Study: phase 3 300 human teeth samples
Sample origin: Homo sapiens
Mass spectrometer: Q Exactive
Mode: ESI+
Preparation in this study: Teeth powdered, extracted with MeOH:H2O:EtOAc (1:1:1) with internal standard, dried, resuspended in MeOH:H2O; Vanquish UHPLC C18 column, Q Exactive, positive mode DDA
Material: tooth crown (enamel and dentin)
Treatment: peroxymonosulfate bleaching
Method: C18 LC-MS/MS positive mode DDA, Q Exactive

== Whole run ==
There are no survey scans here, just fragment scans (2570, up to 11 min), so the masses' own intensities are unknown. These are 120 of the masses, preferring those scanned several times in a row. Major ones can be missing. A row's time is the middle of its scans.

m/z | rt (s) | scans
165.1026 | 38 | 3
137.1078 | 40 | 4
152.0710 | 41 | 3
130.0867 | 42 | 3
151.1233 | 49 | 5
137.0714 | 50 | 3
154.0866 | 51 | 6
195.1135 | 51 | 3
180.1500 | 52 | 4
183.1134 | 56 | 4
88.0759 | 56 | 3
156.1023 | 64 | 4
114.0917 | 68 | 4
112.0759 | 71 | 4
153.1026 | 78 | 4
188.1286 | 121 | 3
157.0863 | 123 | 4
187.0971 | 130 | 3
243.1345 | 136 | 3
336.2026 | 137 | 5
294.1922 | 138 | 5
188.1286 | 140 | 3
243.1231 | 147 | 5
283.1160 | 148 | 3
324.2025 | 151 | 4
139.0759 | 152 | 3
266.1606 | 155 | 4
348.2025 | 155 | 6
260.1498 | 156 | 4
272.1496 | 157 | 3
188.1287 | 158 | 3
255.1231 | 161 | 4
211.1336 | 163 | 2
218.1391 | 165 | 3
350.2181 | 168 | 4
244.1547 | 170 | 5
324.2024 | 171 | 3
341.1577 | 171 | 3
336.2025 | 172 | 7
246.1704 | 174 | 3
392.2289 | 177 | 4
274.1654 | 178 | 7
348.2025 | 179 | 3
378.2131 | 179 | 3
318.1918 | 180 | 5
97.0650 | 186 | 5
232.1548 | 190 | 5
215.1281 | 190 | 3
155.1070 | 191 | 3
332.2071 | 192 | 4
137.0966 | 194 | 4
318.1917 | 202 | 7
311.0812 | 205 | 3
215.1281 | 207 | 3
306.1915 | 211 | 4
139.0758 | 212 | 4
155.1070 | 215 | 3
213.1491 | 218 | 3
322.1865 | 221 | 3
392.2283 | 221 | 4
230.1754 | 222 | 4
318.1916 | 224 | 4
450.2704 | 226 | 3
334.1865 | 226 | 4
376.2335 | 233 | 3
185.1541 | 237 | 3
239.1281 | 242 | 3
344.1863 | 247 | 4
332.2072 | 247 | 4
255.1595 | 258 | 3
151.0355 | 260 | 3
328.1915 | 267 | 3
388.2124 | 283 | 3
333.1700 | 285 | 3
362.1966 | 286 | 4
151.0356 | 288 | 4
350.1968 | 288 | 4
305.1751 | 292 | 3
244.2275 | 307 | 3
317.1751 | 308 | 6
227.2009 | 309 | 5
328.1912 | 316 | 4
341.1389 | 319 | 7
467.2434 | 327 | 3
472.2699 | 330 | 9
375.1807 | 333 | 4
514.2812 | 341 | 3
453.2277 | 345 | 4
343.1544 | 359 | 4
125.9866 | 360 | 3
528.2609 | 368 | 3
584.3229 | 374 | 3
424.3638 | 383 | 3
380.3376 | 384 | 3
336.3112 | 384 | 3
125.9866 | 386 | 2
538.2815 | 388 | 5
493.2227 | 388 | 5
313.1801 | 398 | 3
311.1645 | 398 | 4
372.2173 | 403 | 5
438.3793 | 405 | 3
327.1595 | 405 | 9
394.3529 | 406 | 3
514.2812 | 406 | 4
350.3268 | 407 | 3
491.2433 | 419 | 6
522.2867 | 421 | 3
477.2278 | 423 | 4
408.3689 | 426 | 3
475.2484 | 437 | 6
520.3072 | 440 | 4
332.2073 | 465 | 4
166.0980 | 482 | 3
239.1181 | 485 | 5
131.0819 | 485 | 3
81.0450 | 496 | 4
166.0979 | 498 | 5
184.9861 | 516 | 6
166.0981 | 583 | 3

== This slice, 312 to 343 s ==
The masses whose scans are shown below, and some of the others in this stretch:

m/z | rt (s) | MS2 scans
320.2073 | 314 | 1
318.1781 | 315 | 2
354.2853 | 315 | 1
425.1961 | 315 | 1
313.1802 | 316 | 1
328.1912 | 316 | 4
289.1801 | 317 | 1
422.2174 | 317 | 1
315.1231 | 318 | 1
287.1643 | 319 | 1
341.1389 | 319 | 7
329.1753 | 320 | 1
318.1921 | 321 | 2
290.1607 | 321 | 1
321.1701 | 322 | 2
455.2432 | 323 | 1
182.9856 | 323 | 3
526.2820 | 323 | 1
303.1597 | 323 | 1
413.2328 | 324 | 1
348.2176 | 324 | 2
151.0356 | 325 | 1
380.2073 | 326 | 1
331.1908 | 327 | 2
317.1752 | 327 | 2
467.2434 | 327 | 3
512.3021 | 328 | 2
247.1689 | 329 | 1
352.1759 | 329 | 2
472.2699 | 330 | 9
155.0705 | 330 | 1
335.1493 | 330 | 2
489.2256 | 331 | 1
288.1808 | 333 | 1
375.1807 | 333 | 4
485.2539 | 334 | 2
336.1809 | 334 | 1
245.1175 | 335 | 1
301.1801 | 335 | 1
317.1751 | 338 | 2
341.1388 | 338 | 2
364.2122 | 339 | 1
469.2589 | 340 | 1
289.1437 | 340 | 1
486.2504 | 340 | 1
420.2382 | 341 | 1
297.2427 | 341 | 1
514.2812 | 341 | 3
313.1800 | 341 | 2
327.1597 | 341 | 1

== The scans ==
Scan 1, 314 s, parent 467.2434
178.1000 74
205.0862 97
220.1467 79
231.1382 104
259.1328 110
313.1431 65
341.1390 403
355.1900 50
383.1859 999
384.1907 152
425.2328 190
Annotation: Ion formula probably C28H35O6+.
Assigned peaks:
425.2328 C26H33O5+ (C2H2O lost)
383.1859 C23H27O5+ (C5H8O lost)
355.1900 C22H27O4+
341.1390 C20H21O5+
313.1431 C19H21O4+
259.1328 C16H19O3+
231.1382 C15H19O2+
205.0862 C12H13O3+

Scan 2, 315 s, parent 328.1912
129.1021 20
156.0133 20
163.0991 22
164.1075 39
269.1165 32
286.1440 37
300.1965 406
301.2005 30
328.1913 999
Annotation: Ion formula C20H26NO3+; adduct and structure open.
Assigned peaks:
328.1913 C20H26NO3+ (precursor)
300.1965 C19H26NO2+ (CO lost)
286.1440 C17H20NO3+ (C3H6 lost)
164.1075 C10H14NO+

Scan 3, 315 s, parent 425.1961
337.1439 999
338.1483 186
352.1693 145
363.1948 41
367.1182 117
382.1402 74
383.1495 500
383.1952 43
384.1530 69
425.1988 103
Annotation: Ion formula probably C25H29O6+.
Assigned peaks:
425.1988 C25H29O6+ (precursor)
383.1495 C22H23O6+ (C3H6 lost)
367.1182 C21H19O6+ (C4H10 lost)
352.1693 C22H24O4+•
337.1439 C21H21O4+ (C4H8O2 lost)

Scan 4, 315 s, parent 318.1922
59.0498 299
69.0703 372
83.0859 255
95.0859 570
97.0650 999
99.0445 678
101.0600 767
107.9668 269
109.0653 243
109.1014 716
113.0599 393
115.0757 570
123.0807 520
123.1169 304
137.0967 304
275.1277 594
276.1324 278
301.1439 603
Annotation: C15H28NO6+; most likely C15H24O6 as [M+NH4]+. No structure assigned.
Assigned peaks:
137.0967 C9H13O+
123.1169 C9H15+
115.0757 C6H11O2+
113.0599 C6H9O2+
109.1014 C8H13+
109.0653 C7H9O+
101.0600 C5H9O2+
99.0445 C5H7O2+
97.0650 C6H9O+
95.0859 C7H11+
83.0859 C6H11+
69.0703 C5H9+
59.0498 C3H7O+

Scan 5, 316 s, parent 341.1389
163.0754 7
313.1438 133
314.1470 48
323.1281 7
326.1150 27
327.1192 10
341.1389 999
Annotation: Ion formula C20H21O5+; adduct and structure open.
Assigned peaks:
341.1389 C20H21O5+ (precursor)
326.1150 C19H18O5+•
323.1281 C20H19O4+ (H2O lost)
313.1438 C19H21O4+ (CO lost)
163.0754 C10H11O2+

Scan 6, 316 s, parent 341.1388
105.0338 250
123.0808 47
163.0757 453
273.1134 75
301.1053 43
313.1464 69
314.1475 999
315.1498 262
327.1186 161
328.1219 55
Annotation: Ion formula probably C20H21O5+. This scan alone may not settle the call. Some main peaks are unassigned, so the spectrum may be mixed.

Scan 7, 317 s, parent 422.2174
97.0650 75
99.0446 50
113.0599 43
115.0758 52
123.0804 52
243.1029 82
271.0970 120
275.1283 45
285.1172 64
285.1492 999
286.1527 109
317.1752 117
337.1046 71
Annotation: Ion formula probably C22H32NO7+.
Assigned peaks:
317.1752 C19H25O4+
285.1492 C18H21O3+
275.1283 C16H19O4+
243.1029 C15H15O3+
115.0758 C6H11O2+
113.0599 C6H9O2+
99.0446 C5H7O2+
97.0650 C6H9O+

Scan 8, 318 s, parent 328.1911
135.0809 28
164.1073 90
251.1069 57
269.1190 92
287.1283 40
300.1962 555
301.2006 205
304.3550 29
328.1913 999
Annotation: Ion formula C20H26NO3+; adduct and structure open.
Assigned peaks:
328.1913 C20H26NO3+ (precursor)
300.1962 C19H26NO2+ (CO lost)
269.1190 C17H17O3+ (C3H9N lost)
251.1069 C17H15O2+
164.1073 C10H14NO+
135.0809 C9H11O+

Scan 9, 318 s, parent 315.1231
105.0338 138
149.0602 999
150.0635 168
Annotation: [M+H]+ of C18H18O5, probably Diethylene glycol dibenzoate, O=C(OCCOCCOC(=O)c1ccccc1)c1ccccc1.
Possible structures for C18H18O5 [M+H]+ (probability):
0.84 Diethylene glycol dibenzoate, O=C(OCCOCCOC(=O)c1ccccc1)c1ccccc1
0.16 none of these
Assigned peaks:
149.0602 C9H9O2+ (piece *CCOC(=O)c1ccccc1)
105.0338 C7H5O+ benzoyl

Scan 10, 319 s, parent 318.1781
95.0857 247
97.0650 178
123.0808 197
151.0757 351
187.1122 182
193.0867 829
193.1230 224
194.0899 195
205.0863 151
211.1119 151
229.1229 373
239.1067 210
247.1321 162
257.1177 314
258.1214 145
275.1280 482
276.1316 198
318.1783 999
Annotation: C19H25O4+; most likely C19H24O4 as [M+H]+. No structure assigned. What was isolated is the M+1 isotope of that ion.

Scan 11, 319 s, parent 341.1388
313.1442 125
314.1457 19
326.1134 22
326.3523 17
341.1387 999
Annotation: Ion formula C20H21O5+; adduct and structure open.
Assigned peaks:
341.1387 C20H21O5+ (precursor)
313.1442 C19H21O4+ (CO lost)

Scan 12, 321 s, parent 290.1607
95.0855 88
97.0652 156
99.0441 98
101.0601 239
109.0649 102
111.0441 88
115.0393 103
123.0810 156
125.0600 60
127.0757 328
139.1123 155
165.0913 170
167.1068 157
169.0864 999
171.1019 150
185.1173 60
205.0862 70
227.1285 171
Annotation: C13H24NO6+; most likely C13H20O6 as [M+NH4]+. No structure assigned.
Assigned peaks:
227.1285 C12H19O4+ (CH5NO2 lost)
205.0862 C12H13O3+
185.1173 C10H17O3+
171.1019 C9H15O3+
169.0864 C9H13O3+
167.1068 C10H15O2+
165.0913 C10H13O2+
139.1123 C9H15O+
127.0757 C7H11O2+
125.0600 C7H9O2+
115.0393 C5H7O3+
111.0441 C6H7O2+
109.0649 C7H9O+
101.0601 C5H9O2+
99.0441 C5H7O2+
97.0652 C6H9O+
95.0855 C7H11+

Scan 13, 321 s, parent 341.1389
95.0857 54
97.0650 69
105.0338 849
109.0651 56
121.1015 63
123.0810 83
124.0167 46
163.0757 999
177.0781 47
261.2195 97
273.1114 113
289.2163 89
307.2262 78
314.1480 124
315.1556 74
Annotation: Ion formula C20H21O5+; adduct and structure open. Likely class: Benzene and substituted derivatives.
Assigned peaks:
163.0757 C10H11O2+
121.1015 C9H13+
109.0651 C7H9O+
105.0338 C7H5O+
97.0650 C6H9O+
95.0857 C7H11+

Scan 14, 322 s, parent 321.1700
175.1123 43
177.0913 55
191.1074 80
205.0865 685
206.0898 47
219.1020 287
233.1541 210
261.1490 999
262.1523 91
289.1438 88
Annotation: C18H25O5+; most likely C18H24O5 as [M+H]+. No structure assigned.
Assigned peaks:
289.1438 C17H21O4+ (CH4O lost)
261.1490 C16H21O3+ (C2H4O2 lost)
233.1541 C15H21O2+ (C3H4O3 lost)
219.1020 C13H15O3+
205.0865 C12H13O3+
191.1074 C12H15O2+
177.0913 C11H13O2+
175.1123 C12H15O+

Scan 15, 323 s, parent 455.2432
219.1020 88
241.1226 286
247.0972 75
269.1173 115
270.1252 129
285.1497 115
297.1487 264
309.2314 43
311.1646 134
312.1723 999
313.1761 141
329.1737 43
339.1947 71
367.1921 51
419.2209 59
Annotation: Ion formula probably C27H35O6+.
Assigned peaks:
367.1921 C23H27O4+ (C4H8O2 lost)
312.1723 C20H24O3+•
311.1646 C20H23O3+
297.1487 C19H21O3+
285.1497 C18H21O3+
270.1252 C17H18O3+•
269.1173 C17H17O3+
247.0972 C14H15O4+
241.1226 C16H17O2+
219.1020 C13H15O3+

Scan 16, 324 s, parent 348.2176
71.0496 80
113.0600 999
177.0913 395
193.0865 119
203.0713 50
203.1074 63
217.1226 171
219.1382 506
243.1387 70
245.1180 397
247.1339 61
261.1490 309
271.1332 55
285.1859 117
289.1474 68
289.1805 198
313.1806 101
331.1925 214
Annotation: C20H30NO4+; most likely C20H26O4 as [M+NH4]+. No structure assigned.
Assigned peaks:
331.1925 C20H27O4+ (NH3 lost)
313.1806 C20H25O3+ (H2O + NH3 lost)
289.1805 C18H25O3+ (C2H5NO lost)
285.1859 C19H25O2+ (CH5NO2 lost)
271.1332 C17H19O3+
261.1490 C16H21O3+ (C4H9NO lost)
247.1339 C15H19O3+
245.1180 C15H17O3+
243.1387 C16H19O2+
219.1382 C14H19O2+
217.1226 C14H17O2+
203.1074 C13H15O2+
203.0713 C12H11O3+
193.0865 C11H13O3+
177.0913 C11H13O2+
113.0600 C6H9O2+
71.0496 C4H7O+

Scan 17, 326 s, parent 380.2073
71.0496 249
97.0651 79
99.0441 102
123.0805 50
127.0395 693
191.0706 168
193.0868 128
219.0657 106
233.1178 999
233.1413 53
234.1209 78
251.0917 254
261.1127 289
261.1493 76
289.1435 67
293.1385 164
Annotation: C20H30NO6+; most likely C20H26O6 as [M+NH4]+. No structure assigned.
Assigned peaks:
293.1385 C16H21O5+ (C4H9NO lost)
289.1435 C17H21O4+ (C3H9NO2 lost)
261.1493 C16H21O3+
261.1127 C15H17O4+
251.0917 C13H15O5+
233.1178 C14H17O3+
219.0657 C12H11O4+
193.0868 C11H13O3+
191.0706 C11H11O3+
127.0395 C6H7O3+
99.0441 C5H7O2+
97.0651 C6H9O+
71.0496 C4H7O+

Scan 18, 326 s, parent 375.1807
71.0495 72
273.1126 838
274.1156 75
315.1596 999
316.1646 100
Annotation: C21H27O6+; most likely C21H26O6 as [M+H]+. No structure assigned.
Assigned peaks:
315.1596 C19H23O4+ (C2H4O2 lost)
273.1126 C16H17O4+
71.0495 C4H7O+

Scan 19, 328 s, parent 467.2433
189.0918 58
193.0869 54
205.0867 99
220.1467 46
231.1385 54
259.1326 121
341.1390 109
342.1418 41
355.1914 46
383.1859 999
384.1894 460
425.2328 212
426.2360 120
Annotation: Ion formula probably C28H35O6+.
Assigned peaks:
425.2328 C26H33O5+ (C2H2O lost)
383.1859 C23H27O5+ (C5H8O lost)
355.1914 C22H27O4+
341.1390 C20H21O5+
259.1326 C16H19O3+
231.1385 C15H19O2+
205.0867 C12H13O3+
193.0869 C11H13O3+
189.0918 C12H13O2+

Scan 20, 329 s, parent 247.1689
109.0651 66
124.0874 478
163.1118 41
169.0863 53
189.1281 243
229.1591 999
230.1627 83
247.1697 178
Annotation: Losses from the precursor: H2O to 229.1591. Low-mass fragments fit 124.0874 C6H10N3+, 109.0651 C7H9O+.

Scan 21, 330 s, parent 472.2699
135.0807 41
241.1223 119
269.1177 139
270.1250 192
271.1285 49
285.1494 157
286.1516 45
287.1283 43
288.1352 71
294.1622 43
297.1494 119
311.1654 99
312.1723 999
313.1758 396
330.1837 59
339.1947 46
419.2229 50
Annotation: C27H38NO6+; most likely C27H34O6 as [M+NH4]+. No structure assigned.
Assigned peaks:
419.2229 C27H31O4+ (2 H2O + NH3 lost)
312.1723 C20H24O3+•
311.1654 C20H23O3+
297.1494 C19H21O3+
287.1283 C17H19O4+
285.1494 C18H21O3+
270.1250 C17H18O3+•
269.1177 C17H17O3+
241.1223 C16H17O2+
135.0807 C9H11O+

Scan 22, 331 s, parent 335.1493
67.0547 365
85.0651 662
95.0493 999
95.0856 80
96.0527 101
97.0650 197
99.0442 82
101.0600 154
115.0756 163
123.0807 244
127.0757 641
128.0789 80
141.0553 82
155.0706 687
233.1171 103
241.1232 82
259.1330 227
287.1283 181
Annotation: Ion formula probably C18H23O6+.
Assigned peaks:
287.1283 C17H19O4+ (CH4O2 lost)
259.1330 C16H19O3+ (C2H4O3 lost)
241.1232 C16H17O2+ (C2H6O4 lost)
233.1171 C14H17O3+
155.0706 C8H11O3+
141.0553 C7H9O3+
127.0757 C7H11O2+
115.0756 C6H11O2+
101.0600 C5H9O2+
99.0442 C5H7O2+
97.0650 C6H9O+
95.0856 C7H11+
95.0493 C6H7O+
85.0651 C5H9O+
67.0547 C5H7+

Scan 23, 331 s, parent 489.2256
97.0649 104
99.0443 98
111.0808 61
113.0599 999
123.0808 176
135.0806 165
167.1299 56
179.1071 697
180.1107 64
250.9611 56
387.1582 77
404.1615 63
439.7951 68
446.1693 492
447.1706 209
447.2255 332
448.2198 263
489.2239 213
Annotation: Ion formula probably C28H34NaO6+. Another ion of the same compound would help confirm this.
Assigned peaks:
489.2239 C28H34NaO6+ (precursor)
387.1582 C23H24NaO4+
179.1071 C11H15O2+
135.0806 C9H11O+
113.0599 C6H9O2+
111.0808 C7H11O+
99.0443 C5H7O2+
97.0649 C6H9O+

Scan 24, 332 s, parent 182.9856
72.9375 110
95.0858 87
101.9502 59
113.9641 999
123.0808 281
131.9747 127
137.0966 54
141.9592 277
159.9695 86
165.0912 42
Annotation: Reads as inorganic or metal-containing ion.

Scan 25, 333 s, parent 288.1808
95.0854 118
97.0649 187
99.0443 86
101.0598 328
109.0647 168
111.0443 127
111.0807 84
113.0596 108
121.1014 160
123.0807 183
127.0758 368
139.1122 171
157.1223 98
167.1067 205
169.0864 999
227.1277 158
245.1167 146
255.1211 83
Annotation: C14H26NO5+; most likely C14H22O5 as [M+NH4]+. No structure assigned.
Assigned peaks:
227.1277 C12H19O4+ (C2H7NO lost)
169.0864 C9H13O3+
167.1067 C10H15O2+
157.1223 C9H17O2+
139.1122 C9H15O+
127.0758 C7H11O2+
121.1014 C9H13+
113.0596 C6H9O2+
111.0807 C7H11O+
111.0443 C6H7O2+
109.0647 C7H9O+
101.0598 C5H9O2+
99.0443 C5H7O2+
97.0649 C6H9O+
95.0854 C7H11+

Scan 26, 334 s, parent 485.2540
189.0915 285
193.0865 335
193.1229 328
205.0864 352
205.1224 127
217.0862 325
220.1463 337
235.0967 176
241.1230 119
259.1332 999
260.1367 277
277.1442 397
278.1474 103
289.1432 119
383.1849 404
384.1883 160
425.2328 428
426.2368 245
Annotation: C28H37O7+; most likely C28H36O7 as [M+H]+. No structure assigned.
Possible structures for C28H36O7 [M+H]+ (probability):
0.39 CCCc1c(OCCCOc2ccc(C(C)=O)c(OC)c2CCC)ccc2c1OC(C(=O)O)CC2
0.61 none of these
Assigned peaks:
425.2328 C26H33O5+ (C2H4O2 lost)
383.1849 C23H27O5+
289.1432 C17H21O4+
277.1442 C16H21O4+
259.1332 C16H19O3+
241.1230 C16H17O2+
235.0967 C13H15O4+
220.1463 C14H20O2+•
217.0862 C13H13O3+
205.1224 C13H17O2+
205.0864 C12H13O3+
193.1229 C12H17O2+
193.0865 C11H13O3+
189.0915 C12H13O2+

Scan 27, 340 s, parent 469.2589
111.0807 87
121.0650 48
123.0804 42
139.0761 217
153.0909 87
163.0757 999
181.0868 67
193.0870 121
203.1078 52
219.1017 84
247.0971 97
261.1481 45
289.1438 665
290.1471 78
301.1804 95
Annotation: Ion formula probably C28H37O6+.
Possible structures (probability):
0.13 Withastramonolide, CC1=C(CO)C(=O)OC(C(C)C2CCC3C4C5OC5C5(O)CC=CC(=O)C5(C)C4CC(O)C23C)C1 as [M+H-H2O]+
0.05 C=CC(Oc1ccc(OC)cc1)C1CCC(CCCCCC#CC(O)CC2=CC(C)OC2=O)O1 as [M+H]+
0.82 none of these
Assigned peaks:
301.1804 C19H25O3+
289.1438 C17H21O4+
247.0971 C14H15O4+
219.1017 C13H15O3+
203.1078 C13H15O2+
193.0870 C11H13O3+
181.0868 C10H13O3+
163.0757 C10H11O2+
153.0909 C9H13O2+
139.0761 C8H11O2+
121.0650 C8H9O+
111.0807 C7H11O+

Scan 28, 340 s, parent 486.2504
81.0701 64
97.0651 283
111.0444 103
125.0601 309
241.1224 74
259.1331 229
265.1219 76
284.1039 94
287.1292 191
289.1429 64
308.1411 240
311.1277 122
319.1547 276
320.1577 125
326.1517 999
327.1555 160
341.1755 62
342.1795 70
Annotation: Low-mass fragments fit 125.0601 C7H9O2+, 111.0444 C6H7O2+, 97.0651 C6H9O+, 81.0701 C6H9+.

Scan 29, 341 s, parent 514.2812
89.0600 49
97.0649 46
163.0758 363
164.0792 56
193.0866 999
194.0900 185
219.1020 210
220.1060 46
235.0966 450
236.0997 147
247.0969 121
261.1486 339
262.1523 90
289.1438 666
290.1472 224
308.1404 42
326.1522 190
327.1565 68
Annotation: Ion formula probably C29H40NO7+.
Assigned peaks:
326.1522 C20H22O4+•
289.1438 C17H21O4+
261.1486 C16H21O3+
247.0969 C14H15O4+
235.0966 C13H15O4+
219.1020 C13H15O3+
193.0866 C11H13O3+
163.0758 C10H11O2+
97.0649 C6H9O+

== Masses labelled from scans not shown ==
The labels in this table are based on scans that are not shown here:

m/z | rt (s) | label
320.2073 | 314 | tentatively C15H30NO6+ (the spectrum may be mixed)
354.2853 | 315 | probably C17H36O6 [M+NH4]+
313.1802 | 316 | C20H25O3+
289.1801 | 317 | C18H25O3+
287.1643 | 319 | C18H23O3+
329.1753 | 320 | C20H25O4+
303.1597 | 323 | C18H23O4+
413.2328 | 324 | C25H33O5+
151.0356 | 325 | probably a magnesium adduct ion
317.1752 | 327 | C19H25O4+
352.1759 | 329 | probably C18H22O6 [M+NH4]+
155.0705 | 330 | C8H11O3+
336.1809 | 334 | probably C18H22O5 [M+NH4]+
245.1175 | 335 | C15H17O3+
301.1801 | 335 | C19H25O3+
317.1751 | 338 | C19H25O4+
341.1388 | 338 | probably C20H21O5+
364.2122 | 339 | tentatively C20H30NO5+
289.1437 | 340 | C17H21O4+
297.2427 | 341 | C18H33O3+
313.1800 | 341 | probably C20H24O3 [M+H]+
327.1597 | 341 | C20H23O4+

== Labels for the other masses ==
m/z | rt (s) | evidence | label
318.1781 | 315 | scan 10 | perhaps an isotope peak of C19H25O4+
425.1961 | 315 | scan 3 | tentatively C25H29O6+
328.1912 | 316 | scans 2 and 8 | C20H26NO3+
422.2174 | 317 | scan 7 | tentatively C22H32NO7+
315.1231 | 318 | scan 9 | likely Diethylene glycol dibenzoate, C18H18O5 [M+H]+, usually a lab contaminant
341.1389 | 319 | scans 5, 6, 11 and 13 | C20H21O5+
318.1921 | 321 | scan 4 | probably C15H24O6 [M+NH4]+
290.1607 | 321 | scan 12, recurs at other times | probably C13H20O6 [M+NH4]+ (perhaps background, or a peak's tail)
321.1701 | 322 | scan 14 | probably C18H24O5 [M+H]+
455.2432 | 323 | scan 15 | tentatively C27H35O6+
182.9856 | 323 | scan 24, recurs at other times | probably an inorganic or metal-containing ion (perhaps background, or a peak's tail)
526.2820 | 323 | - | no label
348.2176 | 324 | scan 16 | probably C20H26O4 [M+NH4]+
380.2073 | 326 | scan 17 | probably C20H26O6 [M+NH4]+
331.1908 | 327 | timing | probably [M+H]+ of the molecule that gives 348.2176 (C20H26O4)
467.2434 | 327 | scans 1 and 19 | tentatively C28H35O6+
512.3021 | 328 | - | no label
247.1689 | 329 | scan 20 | no label
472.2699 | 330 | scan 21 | probably C27H34O6 [M+NH4]+
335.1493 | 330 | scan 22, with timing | probably [M+H]+ of the molecule that gives 352.1759 (C18H22O6)
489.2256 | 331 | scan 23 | tentatively C28H34NaO6+
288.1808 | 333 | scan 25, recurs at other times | probably C14H22O5 [M+NH4]+ (perhaps background, or a peak's tail)
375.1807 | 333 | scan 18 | probably C21H26O6 [M+H]+
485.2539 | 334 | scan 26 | probably C28H36O7 [M+H]+
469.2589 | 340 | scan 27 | tentatively C28H37O6+
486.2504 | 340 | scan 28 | no label
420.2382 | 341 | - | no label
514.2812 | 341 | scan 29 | tentatively C29H40NO7+

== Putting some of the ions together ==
- At 324 s, 2 masses probably come from one molecule, C20H26O4: 348.2176 [M+NH4]+ and 331.1908 [M+H]+.
- At 329 s, 2 masses probably come from one molecule, C18H22O6: 352.1759 [M+NH4]+ and 335.1493 [M+H]+.